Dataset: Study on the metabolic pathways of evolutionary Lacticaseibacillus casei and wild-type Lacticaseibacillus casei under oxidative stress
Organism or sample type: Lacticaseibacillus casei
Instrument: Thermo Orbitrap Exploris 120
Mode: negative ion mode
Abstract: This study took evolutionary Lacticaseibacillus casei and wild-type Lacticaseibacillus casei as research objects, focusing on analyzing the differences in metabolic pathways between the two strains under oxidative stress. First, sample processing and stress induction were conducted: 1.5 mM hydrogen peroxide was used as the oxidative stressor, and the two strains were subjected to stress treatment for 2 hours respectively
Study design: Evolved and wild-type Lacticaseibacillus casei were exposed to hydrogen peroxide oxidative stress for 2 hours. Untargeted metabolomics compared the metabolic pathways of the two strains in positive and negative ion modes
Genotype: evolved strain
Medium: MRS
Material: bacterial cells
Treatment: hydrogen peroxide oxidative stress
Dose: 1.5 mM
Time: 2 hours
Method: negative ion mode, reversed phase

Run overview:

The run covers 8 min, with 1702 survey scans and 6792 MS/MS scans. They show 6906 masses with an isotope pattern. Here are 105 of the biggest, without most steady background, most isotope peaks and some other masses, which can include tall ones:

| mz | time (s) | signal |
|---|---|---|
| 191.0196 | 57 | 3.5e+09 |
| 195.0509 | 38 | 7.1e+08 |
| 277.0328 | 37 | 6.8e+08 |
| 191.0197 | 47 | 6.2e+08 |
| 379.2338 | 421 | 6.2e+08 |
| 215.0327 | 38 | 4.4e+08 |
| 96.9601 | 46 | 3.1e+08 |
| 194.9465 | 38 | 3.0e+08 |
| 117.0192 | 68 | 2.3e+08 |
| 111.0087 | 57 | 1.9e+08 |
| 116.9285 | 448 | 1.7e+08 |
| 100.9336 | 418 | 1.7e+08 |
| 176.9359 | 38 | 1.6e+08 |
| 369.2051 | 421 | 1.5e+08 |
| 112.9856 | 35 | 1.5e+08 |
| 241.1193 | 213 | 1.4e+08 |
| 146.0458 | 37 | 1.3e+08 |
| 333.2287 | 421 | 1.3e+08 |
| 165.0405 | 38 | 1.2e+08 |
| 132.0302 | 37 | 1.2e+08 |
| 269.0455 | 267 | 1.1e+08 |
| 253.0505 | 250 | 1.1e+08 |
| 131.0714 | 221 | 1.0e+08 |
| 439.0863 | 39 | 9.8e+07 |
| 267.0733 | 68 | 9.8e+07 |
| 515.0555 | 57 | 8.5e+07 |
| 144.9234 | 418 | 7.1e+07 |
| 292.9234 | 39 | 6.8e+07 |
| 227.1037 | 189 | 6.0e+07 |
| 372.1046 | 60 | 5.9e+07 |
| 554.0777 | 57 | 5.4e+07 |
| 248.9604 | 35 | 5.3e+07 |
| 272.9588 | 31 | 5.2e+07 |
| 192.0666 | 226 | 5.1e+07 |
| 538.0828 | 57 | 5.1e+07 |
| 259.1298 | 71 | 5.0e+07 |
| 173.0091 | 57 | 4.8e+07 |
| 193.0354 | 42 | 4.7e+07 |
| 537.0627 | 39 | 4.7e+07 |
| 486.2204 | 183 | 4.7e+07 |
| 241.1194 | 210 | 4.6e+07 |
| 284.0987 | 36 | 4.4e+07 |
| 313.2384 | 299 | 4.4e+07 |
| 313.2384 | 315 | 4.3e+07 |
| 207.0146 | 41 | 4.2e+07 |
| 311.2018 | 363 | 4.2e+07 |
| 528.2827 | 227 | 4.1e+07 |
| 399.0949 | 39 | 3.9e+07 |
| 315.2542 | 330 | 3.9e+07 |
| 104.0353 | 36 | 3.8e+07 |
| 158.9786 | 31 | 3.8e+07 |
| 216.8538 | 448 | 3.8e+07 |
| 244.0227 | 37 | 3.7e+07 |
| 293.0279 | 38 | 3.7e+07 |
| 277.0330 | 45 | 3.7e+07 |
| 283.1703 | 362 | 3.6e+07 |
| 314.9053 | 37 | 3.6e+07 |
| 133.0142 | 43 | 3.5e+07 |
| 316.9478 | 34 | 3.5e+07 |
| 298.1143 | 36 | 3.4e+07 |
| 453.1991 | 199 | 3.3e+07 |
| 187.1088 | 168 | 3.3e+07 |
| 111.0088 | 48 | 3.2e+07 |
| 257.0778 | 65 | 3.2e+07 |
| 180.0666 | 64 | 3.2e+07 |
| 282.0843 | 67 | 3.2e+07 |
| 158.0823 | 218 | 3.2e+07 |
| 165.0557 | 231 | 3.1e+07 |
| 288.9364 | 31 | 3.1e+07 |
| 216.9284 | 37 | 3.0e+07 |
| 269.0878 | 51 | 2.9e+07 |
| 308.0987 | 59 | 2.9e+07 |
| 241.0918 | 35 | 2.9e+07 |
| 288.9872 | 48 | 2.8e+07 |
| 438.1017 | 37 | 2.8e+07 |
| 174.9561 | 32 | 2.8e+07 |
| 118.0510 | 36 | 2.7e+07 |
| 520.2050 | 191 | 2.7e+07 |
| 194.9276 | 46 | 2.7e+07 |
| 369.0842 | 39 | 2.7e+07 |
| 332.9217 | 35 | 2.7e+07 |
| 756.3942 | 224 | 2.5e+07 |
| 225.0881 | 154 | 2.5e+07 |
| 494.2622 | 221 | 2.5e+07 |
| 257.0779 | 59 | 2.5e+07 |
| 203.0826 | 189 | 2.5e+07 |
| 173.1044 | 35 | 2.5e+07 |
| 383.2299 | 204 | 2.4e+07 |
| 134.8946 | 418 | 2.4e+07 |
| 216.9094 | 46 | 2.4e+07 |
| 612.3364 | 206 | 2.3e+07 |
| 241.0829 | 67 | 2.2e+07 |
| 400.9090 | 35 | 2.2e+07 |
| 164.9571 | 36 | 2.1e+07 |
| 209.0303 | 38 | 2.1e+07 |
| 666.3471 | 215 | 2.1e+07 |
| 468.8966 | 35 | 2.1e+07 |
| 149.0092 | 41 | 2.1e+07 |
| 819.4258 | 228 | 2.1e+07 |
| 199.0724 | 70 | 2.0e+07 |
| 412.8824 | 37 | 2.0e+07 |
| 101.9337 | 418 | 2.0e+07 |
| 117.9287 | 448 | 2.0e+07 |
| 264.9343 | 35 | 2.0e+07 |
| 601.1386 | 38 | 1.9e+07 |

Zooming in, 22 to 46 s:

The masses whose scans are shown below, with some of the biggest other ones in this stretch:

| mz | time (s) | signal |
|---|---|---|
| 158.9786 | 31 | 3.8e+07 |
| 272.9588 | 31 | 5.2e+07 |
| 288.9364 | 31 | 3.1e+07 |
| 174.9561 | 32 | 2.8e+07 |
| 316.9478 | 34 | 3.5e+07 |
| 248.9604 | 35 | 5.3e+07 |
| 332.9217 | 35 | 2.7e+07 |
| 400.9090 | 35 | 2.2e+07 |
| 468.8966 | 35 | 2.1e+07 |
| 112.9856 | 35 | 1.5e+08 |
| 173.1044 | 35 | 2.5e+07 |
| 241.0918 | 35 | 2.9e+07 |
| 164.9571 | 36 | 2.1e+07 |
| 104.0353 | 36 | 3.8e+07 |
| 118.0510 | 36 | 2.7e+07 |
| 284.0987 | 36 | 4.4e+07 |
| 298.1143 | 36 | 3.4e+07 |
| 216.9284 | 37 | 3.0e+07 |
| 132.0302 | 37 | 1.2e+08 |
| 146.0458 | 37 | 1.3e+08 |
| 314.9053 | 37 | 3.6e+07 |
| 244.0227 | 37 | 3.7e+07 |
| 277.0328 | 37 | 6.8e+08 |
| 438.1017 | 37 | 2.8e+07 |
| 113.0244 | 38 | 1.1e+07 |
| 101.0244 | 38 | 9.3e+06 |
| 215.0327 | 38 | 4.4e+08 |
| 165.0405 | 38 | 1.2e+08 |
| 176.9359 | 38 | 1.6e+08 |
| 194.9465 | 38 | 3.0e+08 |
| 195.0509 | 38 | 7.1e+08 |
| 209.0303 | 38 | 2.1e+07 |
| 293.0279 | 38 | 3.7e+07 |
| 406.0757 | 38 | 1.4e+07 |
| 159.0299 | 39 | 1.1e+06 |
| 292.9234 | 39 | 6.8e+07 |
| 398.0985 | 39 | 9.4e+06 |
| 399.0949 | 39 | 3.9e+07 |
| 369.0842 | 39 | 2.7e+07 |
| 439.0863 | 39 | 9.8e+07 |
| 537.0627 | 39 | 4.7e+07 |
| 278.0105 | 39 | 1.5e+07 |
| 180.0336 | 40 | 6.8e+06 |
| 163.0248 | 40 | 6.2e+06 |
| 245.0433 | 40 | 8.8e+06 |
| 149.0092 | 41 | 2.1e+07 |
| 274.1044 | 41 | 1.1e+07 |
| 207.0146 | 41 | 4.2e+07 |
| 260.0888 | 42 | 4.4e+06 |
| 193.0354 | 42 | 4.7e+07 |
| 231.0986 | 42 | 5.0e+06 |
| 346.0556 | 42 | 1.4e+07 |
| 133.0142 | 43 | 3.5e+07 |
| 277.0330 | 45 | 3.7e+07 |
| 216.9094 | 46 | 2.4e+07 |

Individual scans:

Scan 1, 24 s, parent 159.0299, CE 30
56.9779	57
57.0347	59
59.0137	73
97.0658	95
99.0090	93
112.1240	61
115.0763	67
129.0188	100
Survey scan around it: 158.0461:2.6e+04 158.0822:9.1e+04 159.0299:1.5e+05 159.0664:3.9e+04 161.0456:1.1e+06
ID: Composition C6H7O5-; not identified further.
Fragment ions: 129.0188 C5H5O4- loss of CH2O; 99.0090 C4H3O3- loss of C2H4O2; 59.0137 C2H3O2-; 57.0347 C3H5O-

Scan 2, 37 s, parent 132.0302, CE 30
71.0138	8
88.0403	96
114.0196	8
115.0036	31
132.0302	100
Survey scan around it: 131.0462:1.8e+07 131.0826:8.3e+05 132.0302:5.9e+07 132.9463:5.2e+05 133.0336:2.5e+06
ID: [M-H]- of C4H7NO4: Aspartic acid, NC(CC(=O)O)C(=O)O. Likely class: Carboxylic acids and derivatives.
Ranked candidates for C4H7NO4 [M-H]-: 0.97 Aspartic acid, NC(CC(=O)O)C(=O)O; 0.03 other
Fragment ions: 132.0302 precursor; 115.0036 C4H3O4- loss of NH3; 114.0196 C4H4NO3- loss of H2O; 88.0403 C3H6NO2- loss of CO2; 71.0138 C3H3O2- loss of CH3NO2

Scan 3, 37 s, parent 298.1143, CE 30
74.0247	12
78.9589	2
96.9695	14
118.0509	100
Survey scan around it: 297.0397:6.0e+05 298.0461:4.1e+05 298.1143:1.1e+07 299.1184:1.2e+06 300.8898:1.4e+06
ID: Composition C10H20NO9-; not identified further.
Fragment ions: 118.0509 C4H8NO3-; 74.0247 C2H4NO2-

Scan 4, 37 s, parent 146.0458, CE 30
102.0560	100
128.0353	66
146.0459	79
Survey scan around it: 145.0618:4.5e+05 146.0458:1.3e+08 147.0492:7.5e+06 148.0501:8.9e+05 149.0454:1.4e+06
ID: [M-H]- of C5H9NO4: glutamic acid, NC(CCC(=O)O)C(=O)O. Likely class: Carboxylic acids and derivatives.
Ranked candidates for C5H9NO4 [M-H]-: 0.96 glutamic acid, NC(CCC(=O)O)C(=O)O; 0.04 other
Fragment ions: 146.0459 precursor; 128.0353 C5H6NO3- loss of H2O; 102.0560 C4H8NO2- loss of CO2

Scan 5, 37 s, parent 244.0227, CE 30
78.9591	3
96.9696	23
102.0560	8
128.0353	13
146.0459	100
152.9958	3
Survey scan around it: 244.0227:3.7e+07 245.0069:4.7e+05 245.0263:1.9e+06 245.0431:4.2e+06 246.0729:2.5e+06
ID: Best ion formula, uncertain: C5H11NO8P-. Likely class: Carboxylic acids and derivatives.
Fragment ions: 146.0459 C5H8NO4- loss of H3PO4; 128.0353 C5H6NO3-; 102.0560 C4H8NO2-; 96.9696 H2O4P-

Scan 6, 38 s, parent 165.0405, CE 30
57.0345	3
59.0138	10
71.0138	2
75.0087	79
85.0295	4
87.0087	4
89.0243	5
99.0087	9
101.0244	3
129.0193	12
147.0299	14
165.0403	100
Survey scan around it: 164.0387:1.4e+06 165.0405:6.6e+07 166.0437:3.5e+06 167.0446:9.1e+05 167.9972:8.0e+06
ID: Composition C5H9O6-; not identified further. Likely class: Organooxygen compounds.
Fragment ions: 165.0403 precursor; 147.0299 C5H7O5- loss of H2O; 129.0193 C5H5O4- loss of 2 H2O; 99.0087 C4H3O3-; 89.0243 C3H5O3- loss of C2H4O3; 87.0087 C3H3O3- loss of C2H6O3; 85.0295 C4H5O2- loss of CH4O4; 75.0087 C2H3O3- loss of C3H6O3; 59.0138 C2H3O2-; 57.0345 C3H5O-

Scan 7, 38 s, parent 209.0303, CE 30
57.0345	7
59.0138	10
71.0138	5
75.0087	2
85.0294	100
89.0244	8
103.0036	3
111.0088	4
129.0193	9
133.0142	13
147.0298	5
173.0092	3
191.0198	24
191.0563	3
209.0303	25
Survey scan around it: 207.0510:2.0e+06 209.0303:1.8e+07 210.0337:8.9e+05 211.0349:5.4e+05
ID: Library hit: Mucic acid; C6H10O8; [M-H]-; O=C(O)C(O)C(O)C(O)C(O)C(=O)O. Compound class: Organic oxygen compounds / Organooxygen compounds.
Fragment ions: 209.0303 precursor; 191.0198 C6H7O7- loss of H2O; 147.0298 C5H7O5- loss of CH2O3; 133.0142 C4H5O5- from *C(O)C(O)C(O)C(=O)O; 129.0193 C5H5O4- loss of CH4O4; 103.0036 C3H3O4-; 89.0244 C3H5O3-; 85.0294 C4H5O2-; 75.0087 C2H3O3-; 71.0138 C3H3O2-; 59.0138 C2H3O2- acetate or sugar cross-ring ion; 57.0345 C3H5O-

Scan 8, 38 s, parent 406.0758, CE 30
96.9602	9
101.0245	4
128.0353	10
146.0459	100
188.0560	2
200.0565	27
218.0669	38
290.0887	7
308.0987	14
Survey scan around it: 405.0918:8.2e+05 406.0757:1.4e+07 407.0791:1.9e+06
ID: Formula only (level 4): C11H22NO13P, [M-H]-.
Fragment ions: 308.0987 C11H18NO9- loss of H3PO4; 218.0669 C8H12NO6-; 200.0565 C8H10NO5-; 146.0459 C5H8NO4-; 128.0353 C5H6NO3-; 101.0245 C4H5O3-

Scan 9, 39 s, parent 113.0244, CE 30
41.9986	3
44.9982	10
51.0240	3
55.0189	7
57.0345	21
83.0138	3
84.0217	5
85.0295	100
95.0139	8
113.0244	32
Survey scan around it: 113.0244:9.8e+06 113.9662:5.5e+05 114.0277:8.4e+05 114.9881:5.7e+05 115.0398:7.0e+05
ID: Composition C5H5O3-; not identified further. Possibly formed in the source.
Fragment ions: 113.0244 precursor; 95.0139 C5H3O2- loss of H2O; 85.0295 C4H5O2- loss of CO; 57.0345 C3H5O- loss of C2O2; 55.0189 C3H3O- loss of C2H2O2; 44.9982 CHO2- loss of C4H4O

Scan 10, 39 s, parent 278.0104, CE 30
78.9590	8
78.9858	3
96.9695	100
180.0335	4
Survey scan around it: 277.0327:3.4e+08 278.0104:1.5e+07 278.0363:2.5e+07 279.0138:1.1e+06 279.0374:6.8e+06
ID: Ion C5H13NO8PS-, likely [M-H]- of C5H14NO8PS; structure open.
Ranked candidates for C5H14NO8PS [M-H]-: 0.08 CS(=O)(=O)NCC(O)C(O)COP(=O)(O)O (in silico); 0.06 O=P(O)(O)OCC(O)CNCCS(=O)(=O)O (in silico); 0.86 other
Fragment ions: 96.9695 H2O4P-; 78.9590 O3P-

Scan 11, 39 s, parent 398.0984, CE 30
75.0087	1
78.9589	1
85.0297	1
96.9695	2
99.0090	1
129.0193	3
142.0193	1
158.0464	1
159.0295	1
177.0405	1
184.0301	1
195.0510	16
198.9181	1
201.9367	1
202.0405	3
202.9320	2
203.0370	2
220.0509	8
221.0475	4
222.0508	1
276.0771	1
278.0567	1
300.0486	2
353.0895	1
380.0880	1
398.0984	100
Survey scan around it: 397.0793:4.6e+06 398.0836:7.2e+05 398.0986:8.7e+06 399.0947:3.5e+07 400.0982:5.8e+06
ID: Fragments with one fitting formula: 129.0193 C5H5O4-, 99.0090 C4H3O3-, 85.0297 C4H5O2-, 75.0087 C2H3O3-.

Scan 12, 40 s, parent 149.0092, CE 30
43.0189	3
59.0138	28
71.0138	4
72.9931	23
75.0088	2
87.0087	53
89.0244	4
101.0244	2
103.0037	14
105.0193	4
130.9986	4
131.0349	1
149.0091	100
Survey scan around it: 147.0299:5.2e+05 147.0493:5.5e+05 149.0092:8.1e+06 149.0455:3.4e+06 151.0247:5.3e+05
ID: Putatively Tartaric acid (C4H6O6, [M-H]-): C(=O)(O)C(O)C(O)C(=O)O. Compound class: Organic oxygen compounds > Organooxygen compounds.
Fragment ions: 149.0091 precursor; 130.9986 C4H3O5- loss of H2O; 105.0193 C3H5O4- loss of CO2; 103.0037 C3H3O4- loss of CH2O2; 87.0087 C3H3O3- loss of CH2O3; 75.0088 C2H3O3- loss of C2H2O3; 72.9931 C2HO3- loss of C2H4O3; 59.0138 C2H3O2- acetate or sugar cross-ring ion; 43.0189 C2H3O-

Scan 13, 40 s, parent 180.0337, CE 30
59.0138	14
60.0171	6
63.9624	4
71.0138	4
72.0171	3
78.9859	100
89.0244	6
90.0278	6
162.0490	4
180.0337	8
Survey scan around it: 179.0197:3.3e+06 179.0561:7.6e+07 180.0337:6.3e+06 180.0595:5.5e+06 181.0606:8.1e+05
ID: Ion C5H10NO4S-, likely [M-H]- of C5H11NO4S; structure open.
Ranked candidates for C5H11NO4S [M-H]-: 0.28 methionine sulfone, CS(=O)(=O)CCC(N)C(=O)O; 0.72 other
Fragment ions: 180.0337 precursor; 89.0244 C3H5O3- loss of C2H5NOS; 78.9859 CH3O2S-; 71.0138 C3H3O2-; 59.0138 C2H3O2-

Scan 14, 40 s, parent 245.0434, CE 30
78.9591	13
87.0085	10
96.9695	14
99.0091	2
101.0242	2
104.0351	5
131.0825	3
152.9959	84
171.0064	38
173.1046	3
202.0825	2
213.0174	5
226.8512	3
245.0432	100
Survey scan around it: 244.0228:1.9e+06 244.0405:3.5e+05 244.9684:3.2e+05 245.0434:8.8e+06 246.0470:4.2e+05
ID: Composition C6H14O8P-; not identified further.
Fragment ions: 245.0432 precursor; 213.0174 C5H10O7P- loss of CH4O; 171.0064 C3H8O6P- loss of C3H6O2; 152.9959 C3H6O5P- loss of C3H8O3; 96.9695 H2O4P-; 87.0085 C3H3O3-; 78.9591 O3P-

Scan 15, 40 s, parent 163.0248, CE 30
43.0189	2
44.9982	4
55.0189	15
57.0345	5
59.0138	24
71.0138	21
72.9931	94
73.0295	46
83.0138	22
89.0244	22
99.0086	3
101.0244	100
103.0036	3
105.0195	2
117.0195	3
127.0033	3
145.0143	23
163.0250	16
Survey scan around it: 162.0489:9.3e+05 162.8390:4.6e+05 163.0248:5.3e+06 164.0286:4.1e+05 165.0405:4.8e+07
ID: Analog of Tartaric acid (O=C(O)C(O)C(O)C(=O)O); mass difference +14.0157, +CH2. So [M-H]- of C5H8O6. Most simply one more CH2 (methylated form or homolog), position undetermined. The link is tentative.
Fragment ions: 163.0250 precursor; 145.0143 C5H5O5- loss of H2O; 117.0195 C4H5O4- loss of CH2O2; 105.0195 C3H5O4- loss of C2H2O2; 103.0036 C3H3O4- loss of C2H4O2; 101.0244 C4H5O3- loss of CH2O3; 89.0244 C3H5O3- loss of C2H2O3; 83.0138 C4H3O2- loss of CH4O4; 73.0295 C3H5O2- loss of C2H2O4; 72.9931 C2HO3- loss of C3H6O3; 59.0138 C2H3O2-; 57.0345 C3H5O-; 55.0189 C3H3O-; 44.9982 CHO2-; 43.0189 C2H3O-

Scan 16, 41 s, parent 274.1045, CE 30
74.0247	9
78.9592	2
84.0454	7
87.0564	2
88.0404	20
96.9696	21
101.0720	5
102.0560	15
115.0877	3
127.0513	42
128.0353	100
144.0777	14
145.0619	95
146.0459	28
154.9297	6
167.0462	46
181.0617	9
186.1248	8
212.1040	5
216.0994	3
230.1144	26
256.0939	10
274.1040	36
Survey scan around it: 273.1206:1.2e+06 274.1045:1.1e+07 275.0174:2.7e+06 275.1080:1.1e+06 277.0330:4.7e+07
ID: Ion C10H16N3O6-, likely [M-H]- of C10H17N3O6; structure open.
Ranked candidates for C10H17N3O6 [M-H]-: 0.18 Ala-Gly-Glu, CC(N)C(=O)NCC(=O)NC(CCC(=O)O)C(=O)O; 0.04 Gly-Ala-Glu, CC(NC(=O)CN)C(=O)NC(CCC(=O)O)C(=O)O; 0.78 other
Fragment ions: 274.1040 precursor; 256.0939 C10H14N3O5- loss of H2O; 230.1144 C9H16N3O4- loss of CO2; 212.1040 C9H14N3O3- loss of CH2O3; 186.1248 C8H16N3O2- loss of C2O4; 181.0617 C8H9N2O3- loss of C2H7NO3; 167.0462 C7H7N2O3-; 146.0459 C5H8NO4-; 145.0619 C5H9N2O3-; 144.0777 C5H10N3O2-; 128.0353 C5H6NO3-; 127.0513 C5H7N2O2-; 102.0560 C4H8NO2-; 101.0720 C4H9N2O-; 88.0404 C3H6NO2-; 84.0454 C4H6NO-; 74.0247 C2H4NO2-

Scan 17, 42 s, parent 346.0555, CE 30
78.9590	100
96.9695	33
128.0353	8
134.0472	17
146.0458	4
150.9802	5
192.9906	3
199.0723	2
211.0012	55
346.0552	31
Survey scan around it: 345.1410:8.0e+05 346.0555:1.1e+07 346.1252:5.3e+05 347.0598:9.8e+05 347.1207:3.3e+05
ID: 3'-AMP, Nc1ncnc2c1ncn2C1OC(CO)C(OP(=O)(O)O)C1O or a close isomer (C10H14N5O7P, [M-H]-). Likely class: Purine nucleotides.
Fragment ions: 346.0552 precursor; 211.0012 C5H8O7P-; 150.9802 C3H4O5P-; 134.0472 C5H4N5-; 128.0353 C5H6NO3-; 96.9695 H2O4P-; 78.9590 O3P-

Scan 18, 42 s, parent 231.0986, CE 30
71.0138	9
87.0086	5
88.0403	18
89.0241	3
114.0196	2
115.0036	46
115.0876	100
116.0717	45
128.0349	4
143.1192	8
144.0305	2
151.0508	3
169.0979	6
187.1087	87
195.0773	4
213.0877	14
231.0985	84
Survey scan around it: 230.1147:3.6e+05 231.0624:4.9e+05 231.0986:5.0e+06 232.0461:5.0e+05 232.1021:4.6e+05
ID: Composition C9H15N2O5-; not identified further. Likely class: Carboxylic acids and derivatives.
Fragment ions: 231.0985 precursor; 213.0877 C9H13N2O4- loss of H2O; 195.0773 C9H11N2O3- loss of 2 H2O; 187.1087 C8H15N2O3- loss of CO2; 169.0979 C8H13N2O2- loss of CH2O3; 143.1192 C7H15N2O- loss of C2O4; 116.0717 C5H10NO2-; 115.0876 C5H11N2O-; 115.0036 C4H3O4-; 88.0403 C3H6NO2-; 87.0086 C3H3O3-; 71.0138 C3H3O2-

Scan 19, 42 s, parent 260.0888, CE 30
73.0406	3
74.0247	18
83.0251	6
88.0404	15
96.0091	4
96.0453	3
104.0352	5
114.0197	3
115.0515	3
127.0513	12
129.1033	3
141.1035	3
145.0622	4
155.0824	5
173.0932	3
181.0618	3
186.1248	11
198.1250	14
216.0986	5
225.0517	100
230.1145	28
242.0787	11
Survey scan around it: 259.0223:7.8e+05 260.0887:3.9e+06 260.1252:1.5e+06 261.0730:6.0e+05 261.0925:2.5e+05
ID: Ion C9H14N3O6-, likely [M-H]- of C9H15N3O6; structure open.
Fragment ions: 242.0787 C9H12N3O5- loss of H2O; 225.0517 C9H9N2O5- loss of H2O + NH3; 216.0986 C8H14N3O4- loss of CO2; 155.0824 C7H11N2O2-; 145.0622 C5H9N2O3-; 127.0513 C5H7N2O2-; 104.0352 C3H6NO3-; 96.0091 C4H2NO2-; 88.0404 C3H6NO2-; 83.0251 C3H3N2O-; 74.0247 C2H4NO2-

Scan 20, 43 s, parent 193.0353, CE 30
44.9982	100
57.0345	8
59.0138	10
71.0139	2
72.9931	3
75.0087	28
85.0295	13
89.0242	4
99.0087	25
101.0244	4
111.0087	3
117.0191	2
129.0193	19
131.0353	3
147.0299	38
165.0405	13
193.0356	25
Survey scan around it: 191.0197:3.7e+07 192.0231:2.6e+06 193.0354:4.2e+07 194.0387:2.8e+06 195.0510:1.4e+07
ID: Composition C6H9O7-; not identified further.
Fragment ions: 193.0356 precursor; 165.0405 C5H9O6- loss of CO; 147.0299 C5H7O5- loss of CH2O2; 129.0193 C5H5O4- loss of CH2O2 + H2O; 99.0087 C4H3O3- loss of C2H6O4; 85.0295 C4H5O2-; 75.0087 C2H3O3-; 59.0138 C2H3O2-; 57.0345 C3H5O-; 44.9982 CHO2-

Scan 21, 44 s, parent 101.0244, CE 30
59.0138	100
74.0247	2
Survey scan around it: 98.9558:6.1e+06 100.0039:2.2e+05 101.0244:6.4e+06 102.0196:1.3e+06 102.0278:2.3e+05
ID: Composition C4H5O3-; not identified further.
Fragment ions: 59.0138 C2H3O2- loss of C2H2O

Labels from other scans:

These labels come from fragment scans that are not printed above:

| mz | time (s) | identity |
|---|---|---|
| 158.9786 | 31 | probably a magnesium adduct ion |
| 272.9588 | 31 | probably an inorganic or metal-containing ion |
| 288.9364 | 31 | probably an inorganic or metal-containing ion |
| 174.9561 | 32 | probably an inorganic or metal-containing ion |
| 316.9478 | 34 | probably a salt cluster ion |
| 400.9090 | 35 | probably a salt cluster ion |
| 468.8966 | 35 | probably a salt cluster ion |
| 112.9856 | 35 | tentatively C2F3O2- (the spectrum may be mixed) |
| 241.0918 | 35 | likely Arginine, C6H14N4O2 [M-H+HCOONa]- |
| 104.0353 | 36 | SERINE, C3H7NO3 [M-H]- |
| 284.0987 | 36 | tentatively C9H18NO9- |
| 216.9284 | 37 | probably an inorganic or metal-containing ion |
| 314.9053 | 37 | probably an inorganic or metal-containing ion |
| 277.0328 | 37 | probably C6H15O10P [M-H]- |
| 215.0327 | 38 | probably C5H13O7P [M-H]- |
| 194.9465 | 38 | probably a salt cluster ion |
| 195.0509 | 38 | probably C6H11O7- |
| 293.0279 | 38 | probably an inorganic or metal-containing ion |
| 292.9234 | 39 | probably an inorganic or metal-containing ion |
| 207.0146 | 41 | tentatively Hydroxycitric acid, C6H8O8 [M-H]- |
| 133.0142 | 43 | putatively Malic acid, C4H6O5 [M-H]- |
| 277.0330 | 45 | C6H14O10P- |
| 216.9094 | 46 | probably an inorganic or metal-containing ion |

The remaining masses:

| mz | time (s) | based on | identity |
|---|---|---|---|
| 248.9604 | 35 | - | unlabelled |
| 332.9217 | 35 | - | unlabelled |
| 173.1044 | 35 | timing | probably [M-H]- of the molecule that gives 241.0918 (likely Arginine) |
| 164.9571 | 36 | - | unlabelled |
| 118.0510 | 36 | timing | probably an in-source fragment of the molecule that gives 298.1143 (C10H20NO9-) |
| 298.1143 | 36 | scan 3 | C10H20NO9- |
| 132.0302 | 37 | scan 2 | Aspartic acid, C4H7NO4 [M-H]- |
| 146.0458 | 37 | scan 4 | glutamic acid, C5H9NO4 [M-H]- |
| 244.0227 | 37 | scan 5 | tentatively C5H11NO8P- |
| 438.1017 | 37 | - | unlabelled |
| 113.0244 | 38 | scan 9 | C5H5O3- |
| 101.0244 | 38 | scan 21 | C4H5O3- |
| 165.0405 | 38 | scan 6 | C5H9O6- |
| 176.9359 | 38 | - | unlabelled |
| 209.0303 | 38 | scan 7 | putatively Mucic acid, C6H10O8 [M-H]- |
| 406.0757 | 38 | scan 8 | probably C11H22NO13P [M-H]- |
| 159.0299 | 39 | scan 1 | C6H7O5- |
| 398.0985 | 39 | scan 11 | unlabelled |
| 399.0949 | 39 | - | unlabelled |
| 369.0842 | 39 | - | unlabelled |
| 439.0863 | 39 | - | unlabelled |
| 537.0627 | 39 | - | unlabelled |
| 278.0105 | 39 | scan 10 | probably C5H14NO8PS [M-H]- |
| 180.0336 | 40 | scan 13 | probably C5H11NO4S [M-H]- |
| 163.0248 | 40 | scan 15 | probably C5H8O6 [M-H]- |
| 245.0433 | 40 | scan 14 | C6H14O8P- |
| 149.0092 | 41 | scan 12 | putatively Tartaric acid, C4H6O6 [M-H]- |
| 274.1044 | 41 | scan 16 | probably C10H17N3O6 [M-H]- |
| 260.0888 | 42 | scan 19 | probably C9H15N3O6 [M-H]- |
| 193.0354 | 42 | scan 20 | C6H9O7- |
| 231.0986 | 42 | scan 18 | C9H15N2O5- |
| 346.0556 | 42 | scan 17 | 3'-AMP or an isomer, C10H14N5O7P [M-H]- |

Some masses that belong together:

- At 35 s, 2 masses probably come from one molecule, likely Arginine (C6H14N4O2): 241.0918 [M-H+HCOONa]- and 173.1044 [M-H]-.